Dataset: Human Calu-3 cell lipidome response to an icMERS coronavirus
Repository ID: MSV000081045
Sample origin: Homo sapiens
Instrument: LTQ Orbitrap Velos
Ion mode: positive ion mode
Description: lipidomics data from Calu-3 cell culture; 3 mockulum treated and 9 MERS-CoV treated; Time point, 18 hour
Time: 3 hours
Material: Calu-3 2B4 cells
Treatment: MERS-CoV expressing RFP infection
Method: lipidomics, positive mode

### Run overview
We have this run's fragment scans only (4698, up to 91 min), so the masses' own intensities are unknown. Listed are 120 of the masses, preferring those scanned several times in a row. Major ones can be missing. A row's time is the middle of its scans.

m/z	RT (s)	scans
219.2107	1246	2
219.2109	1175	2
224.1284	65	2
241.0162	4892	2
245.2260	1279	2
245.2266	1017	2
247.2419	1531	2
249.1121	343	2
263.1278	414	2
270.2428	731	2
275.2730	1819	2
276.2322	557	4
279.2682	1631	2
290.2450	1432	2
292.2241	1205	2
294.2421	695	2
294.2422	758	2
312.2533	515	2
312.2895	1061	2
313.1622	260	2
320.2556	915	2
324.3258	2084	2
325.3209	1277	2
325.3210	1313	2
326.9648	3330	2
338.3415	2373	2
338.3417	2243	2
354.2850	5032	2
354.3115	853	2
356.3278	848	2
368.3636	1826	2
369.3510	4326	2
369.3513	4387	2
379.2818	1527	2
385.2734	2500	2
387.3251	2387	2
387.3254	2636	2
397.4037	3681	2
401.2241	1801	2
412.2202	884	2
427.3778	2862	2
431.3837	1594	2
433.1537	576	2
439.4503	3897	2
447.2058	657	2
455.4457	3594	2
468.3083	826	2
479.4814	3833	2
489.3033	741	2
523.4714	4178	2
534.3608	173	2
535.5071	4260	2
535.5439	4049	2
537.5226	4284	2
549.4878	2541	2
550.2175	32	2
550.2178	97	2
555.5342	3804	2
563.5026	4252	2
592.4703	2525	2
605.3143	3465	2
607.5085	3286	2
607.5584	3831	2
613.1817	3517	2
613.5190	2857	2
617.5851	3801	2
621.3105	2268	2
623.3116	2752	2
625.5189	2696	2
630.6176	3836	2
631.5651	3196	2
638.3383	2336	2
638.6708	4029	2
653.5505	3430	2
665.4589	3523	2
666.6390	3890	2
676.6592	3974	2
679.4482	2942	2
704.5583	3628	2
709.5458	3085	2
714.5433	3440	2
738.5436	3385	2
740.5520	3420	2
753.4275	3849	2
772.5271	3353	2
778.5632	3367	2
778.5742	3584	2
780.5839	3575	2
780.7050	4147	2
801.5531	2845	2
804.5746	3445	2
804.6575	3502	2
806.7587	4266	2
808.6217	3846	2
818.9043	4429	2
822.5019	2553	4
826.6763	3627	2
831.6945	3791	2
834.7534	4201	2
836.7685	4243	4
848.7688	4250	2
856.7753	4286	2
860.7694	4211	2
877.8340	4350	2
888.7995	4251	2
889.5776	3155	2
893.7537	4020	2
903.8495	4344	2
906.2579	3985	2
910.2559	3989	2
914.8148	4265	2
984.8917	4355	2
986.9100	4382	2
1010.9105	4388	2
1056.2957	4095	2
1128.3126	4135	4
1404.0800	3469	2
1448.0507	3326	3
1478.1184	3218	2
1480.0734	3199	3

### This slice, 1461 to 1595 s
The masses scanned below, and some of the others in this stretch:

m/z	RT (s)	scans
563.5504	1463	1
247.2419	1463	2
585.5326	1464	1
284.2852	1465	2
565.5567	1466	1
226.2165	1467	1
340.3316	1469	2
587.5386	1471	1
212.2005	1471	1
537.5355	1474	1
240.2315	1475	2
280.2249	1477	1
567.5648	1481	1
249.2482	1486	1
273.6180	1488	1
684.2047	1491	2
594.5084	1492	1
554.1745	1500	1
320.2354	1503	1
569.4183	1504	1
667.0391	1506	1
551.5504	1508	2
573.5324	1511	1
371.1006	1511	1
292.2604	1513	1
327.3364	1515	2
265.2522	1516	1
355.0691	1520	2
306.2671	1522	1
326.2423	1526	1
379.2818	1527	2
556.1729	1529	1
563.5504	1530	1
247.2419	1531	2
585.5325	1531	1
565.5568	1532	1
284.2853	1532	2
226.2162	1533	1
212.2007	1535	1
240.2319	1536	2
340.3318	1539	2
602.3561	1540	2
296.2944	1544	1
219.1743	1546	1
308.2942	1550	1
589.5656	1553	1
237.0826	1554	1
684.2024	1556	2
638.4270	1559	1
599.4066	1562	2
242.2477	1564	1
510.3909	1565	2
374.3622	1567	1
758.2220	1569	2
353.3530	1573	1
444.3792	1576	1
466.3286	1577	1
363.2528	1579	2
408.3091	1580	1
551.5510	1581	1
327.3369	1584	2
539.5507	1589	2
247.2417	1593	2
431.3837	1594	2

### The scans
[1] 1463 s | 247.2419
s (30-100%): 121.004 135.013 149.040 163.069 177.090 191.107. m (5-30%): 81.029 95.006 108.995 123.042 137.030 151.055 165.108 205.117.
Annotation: Composition C18H31+; not identified further. A better scan would help confirm this. Much of the strong signal is not assigned to this ion.

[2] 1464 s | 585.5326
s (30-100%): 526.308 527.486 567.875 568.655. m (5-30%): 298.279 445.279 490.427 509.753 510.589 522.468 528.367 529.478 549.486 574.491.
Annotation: Composition C36H70N2NaO2+; not identified further. This ion alone may not settle the call. Much of the strong signal is not assigned to this ion.

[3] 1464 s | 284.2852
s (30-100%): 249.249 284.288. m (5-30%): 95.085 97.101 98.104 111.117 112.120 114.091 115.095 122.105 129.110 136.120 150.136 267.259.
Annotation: Precursor loses NH3 to 267.259, H2O + NH3 to 249.249.

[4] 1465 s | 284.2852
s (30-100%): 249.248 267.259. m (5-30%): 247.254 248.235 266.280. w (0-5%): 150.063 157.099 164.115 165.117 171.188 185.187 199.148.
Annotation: Precursor loses NH3 to 267.259, H2O + NH3 to 249.248.

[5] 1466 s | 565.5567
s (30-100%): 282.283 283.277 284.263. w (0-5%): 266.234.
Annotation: Best ion formula, uncertain: C36H71N2O2+. What was isolated is the M+2 isotope of that ion.

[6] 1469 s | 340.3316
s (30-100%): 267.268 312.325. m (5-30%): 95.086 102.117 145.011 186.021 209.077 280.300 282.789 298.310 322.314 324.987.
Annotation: Ranked ion formulas (unconfirmed): C20H42N3O+ 0.64. Top candidate: [M+H]+ of C20H41N3O. If C20H42N3O+: assigned product ions: 298.310 C19H40NO+, 280.300 C19H38N+, 267.268 C18H35O+, 95.086 C7H11+.

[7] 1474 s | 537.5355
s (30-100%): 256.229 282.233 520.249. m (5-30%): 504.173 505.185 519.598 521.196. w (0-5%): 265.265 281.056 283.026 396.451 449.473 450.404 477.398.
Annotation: Best ion formula, uncertain: C34H69N2O2+. A better scan would help confirm this.

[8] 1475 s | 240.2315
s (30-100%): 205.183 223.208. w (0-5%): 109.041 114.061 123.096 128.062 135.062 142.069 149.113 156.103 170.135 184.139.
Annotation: Best ion formula, uncertain: C15H30NO+. A better scan would help confirm this.

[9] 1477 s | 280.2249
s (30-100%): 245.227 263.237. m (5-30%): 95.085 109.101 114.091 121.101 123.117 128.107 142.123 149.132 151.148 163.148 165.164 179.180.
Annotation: Low-mass fragments fit 142.123 C8H16NO+, 128.107 C7H14NO+, 114.091 C6H12NO+, 95.085 C7H11+.

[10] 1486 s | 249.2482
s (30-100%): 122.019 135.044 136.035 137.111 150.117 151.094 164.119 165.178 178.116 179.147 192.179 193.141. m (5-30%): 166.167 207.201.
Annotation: Precursor loses C3H6 to 207.201.

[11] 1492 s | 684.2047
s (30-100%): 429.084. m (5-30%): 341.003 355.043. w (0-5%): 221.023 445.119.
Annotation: Likely siloxane background ion. A better scan would help confirm this.

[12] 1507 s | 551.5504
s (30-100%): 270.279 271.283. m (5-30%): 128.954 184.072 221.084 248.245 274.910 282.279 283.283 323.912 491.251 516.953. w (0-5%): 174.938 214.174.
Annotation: Best ion formula, uncertain: C35H71N2O2+. Much of the strong signal is not assigned to this ion.

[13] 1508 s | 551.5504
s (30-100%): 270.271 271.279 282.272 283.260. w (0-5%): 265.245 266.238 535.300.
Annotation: Composition C35H71N2O2+; not identified further. A better scan would help confirm this. Much of the strong signal is not assigned to this ion.

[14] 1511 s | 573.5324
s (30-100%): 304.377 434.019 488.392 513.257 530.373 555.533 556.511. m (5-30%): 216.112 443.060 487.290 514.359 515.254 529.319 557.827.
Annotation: Composition C35H70N2NaO2+; not identified further. This ion alone may not settle the call. Much of the strong signal is not assigned to this ion.

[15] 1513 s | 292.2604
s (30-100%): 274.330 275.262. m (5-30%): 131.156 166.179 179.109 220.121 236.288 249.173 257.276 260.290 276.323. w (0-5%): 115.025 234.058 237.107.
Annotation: Best ion formula, uncertain: C17H35NNaO+. This ion alone may not settle the call.

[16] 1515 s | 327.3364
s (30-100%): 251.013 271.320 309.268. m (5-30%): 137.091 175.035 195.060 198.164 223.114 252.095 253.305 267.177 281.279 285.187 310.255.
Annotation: Composition C20H43N2O+; not identified further. A better scan would help confirm this.

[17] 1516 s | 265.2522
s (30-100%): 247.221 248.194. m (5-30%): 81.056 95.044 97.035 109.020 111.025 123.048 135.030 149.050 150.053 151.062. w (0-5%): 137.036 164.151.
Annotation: Composition C18H33O+; not identified further. A better scan would help confirm this. Much of the strong signal is not assigned to this ion.

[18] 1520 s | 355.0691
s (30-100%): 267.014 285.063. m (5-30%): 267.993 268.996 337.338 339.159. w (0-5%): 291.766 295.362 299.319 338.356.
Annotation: Likely siloxane background ion. A better scan would help confirm this.

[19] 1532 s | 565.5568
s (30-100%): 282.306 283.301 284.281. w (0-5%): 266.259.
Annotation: Best ion formula, uncertain: C36H71N2O2+. What was isolated is the M+2 isotope of that ion.

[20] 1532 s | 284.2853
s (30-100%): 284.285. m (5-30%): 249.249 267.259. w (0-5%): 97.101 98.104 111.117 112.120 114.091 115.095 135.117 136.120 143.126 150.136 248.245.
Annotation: Precursor loses NH3 to 267.259, H2O + NH3 to 249.249.

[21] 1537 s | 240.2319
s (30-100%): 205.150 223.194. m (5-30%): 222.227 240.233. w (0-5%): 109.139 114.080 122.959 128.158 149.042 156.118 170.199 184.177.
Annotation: Best ion formula, uncertain: C15H30NO+. A better scan would help confirm this.

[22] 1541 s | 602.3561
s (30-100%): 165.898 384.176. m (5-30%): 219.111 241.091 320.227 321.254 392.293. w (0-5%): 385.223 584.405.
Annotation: Composition C34H49N3NaO5+; not identified further. A better scan would help confirm this.

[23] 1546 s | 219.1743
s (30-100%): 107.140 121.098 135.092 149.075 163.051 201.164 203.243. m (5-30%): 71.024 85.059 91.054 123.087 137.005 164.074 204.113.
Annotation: Best ion formula, uncertain: C15H23O+. Much of the strong signal is not assigned to this ion.

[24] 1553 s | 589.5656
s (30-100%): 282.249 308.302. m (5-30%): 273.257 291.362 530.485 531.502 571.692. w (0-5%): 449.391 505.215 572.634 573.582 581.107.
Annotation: Best ion formula, uncertain: C38H73N2O2+. Much of the strong signal is not assigned to this ion.

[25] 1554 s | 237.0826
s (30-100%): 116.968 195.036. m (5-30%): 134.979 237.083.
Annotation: Likely inorganic or metal-containing ion.

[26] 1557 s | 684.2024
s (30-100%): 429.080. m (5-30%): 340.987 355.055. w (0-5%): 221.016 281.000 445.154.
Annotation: Likely siloxane background ion. A better scan would help confirm this.

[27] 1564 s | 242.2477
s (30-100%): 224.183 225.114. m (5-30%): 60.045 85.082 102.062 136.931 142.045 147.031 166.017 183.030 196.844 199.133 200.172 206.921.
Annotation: Best ion formula, uncertain: C15H32NO+. A better scan would help confirm this.

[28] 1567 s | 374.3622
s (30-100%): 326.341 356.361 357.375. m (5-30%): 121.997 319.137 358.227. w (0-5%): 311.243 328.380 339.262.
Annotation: Best ion formula, uncertain: C22H48NO3+. A better scan would help confirm this.

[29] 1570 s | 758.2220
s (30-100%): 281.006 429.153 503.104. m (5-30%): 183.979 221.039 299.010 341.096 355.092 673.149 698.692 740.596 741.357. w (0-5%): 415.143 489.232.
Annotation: Likely siloxane background ion. A better scan would help confirm this.

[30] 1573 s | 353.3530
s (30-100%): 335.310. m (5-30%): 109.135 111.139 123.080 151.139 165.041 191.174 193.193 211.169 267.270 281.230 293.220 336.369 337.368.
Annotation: Best ion formula, uncertain: C22H45N2O+. A better scan would help confirm this. Much of the strong signal is not assigned to this ion.

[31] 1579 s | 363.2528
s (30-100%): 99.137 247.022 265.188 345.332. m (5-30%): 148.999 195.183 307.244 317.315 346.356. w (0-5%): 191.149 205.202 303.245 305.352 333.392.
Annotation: Composition C22H35O4+; not identified further. A better scan would help confirm this. Much of the strong signal is not assigned to this ion.

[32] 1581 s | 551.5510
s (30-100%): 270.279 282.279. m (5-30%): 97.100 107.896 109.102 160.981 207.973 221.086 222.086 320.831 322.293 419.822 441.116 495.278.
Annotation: Best ion formula, uncertain: C35H71N2O2+.
Peaks: 282.279 = C18H36NO+; 270.279 = C17H36NO+; 109.102 = C8H13+; 97.100 = C7H13+

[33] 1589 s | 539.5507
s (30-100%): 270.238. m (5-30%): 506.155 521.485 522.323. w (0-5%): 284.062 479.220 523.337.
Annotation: Best ion formula, uncertain: C34H71N2O2+. A better scan would help confirm this. Much of the strong signal is not assigned to this ion.

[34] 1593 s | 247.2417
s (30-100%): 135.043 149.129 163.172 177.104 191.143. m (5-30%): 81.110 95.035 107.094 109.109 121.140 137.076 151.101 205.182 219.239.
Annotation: Composition C18H31+; not identified further. A better scan would help confirm this. Much of the strong signal is not assigned to this ion.

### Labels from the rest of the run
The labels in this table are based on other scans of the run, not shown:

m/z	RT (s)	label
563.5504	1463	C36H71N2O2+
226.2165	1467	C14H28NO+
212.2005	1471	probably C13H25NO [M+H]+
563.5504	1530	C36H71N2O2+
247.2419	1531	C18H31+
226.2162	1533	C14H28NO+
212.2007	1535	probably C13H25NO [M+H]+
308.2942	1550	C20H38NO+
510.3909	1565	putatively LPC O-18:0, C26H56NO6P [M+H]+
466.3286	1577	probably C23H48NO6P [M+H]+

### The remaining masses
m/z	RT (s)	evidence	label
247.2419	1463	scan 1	probably C18H31+ (the spectrum may be mixed)
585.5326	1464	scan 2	probably C36H70N2NaO2+ (the spectrum may be mixed)
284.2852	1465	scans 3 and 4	not assigned
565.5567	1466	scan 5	perhaps an isotope peak of C36H71N2O2+
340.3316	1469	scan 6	not assigned
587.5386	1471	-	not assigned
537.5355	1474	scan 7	tentatively C34H69N2O2+
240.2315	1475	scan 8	tentatively C15H30NO+
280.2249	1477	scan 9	not assigned
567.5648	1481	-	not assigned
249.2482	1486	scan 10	not assigned
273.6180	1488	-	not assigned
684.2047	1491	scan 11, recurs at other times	probably a siloxane background ion (perhaps background, or a peak's tail)
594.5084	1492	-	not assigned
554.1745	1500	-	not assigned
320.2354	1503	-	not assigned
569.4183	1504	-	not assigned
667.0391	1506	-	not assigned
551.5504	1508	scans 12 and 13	tentatively C35H71N2O2+ (the spectrum may be mixed)
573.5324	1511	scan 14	probably C35H70N2NaO2+ (the spectrum may be mixed)
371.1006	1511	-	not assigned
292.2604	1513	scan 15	tentatively C17H35NNaO+
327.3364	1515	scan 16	probably C20H43N2O+
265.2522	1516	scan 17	probably C18H33O+ (the spectrum may be mixed)
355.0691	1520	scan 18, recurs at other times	probably a siloxane background ion (perhaps background, or a peak's tail)
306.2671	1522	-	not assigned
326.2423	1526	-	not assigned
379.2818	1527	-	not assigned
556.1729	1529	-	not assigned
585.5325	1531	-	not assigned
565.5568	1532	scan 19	perhaps an isotope peak of C36H71N2O2+
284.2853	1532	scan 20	not assigned
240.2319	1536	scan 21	tentatively C15H30NO+
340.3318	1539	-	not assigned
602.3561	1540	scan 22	probably C34H49N3NaO5+
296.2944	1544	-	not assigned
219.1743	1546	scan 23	tentatively C15H23O+ (the spectrum may be mixed)
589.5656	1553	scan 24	tentatively C38H73N2O2+ (the spectrum may be mixed)
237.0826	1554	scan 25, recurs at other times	probably an inorganic or metal-containing ion (perhaps background, or a peak's tail)
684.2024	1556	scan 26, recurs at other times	probably a siloxane background ion (perhaps background, or a peak's tail)
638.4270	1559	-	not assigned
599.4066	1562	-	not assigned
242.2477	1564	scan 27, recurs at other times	tentatively C15H32NO+ (perhaps background, or a peak's tail)
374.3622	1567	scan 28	tentatively C22H48NO3+
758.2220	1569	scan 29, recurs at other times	probably a siloxane background ion (perhaps background, or a peak's tail)
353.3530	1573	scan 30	tentatively C22H45N2O+ (the spectrum may be mixed)
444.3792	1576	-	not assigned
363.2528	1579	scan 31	probably C22H35O4+ (the spectrum may be mixed)
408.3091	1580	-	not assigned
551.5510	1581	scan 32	tentatively C35H71N2O2+
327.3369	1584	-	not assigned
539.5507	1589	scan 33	tentatively C34H71N2O2+ (the spectrum may be mixed)
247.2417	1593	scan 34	probably C18H31+ (the spectrum may be mixed)
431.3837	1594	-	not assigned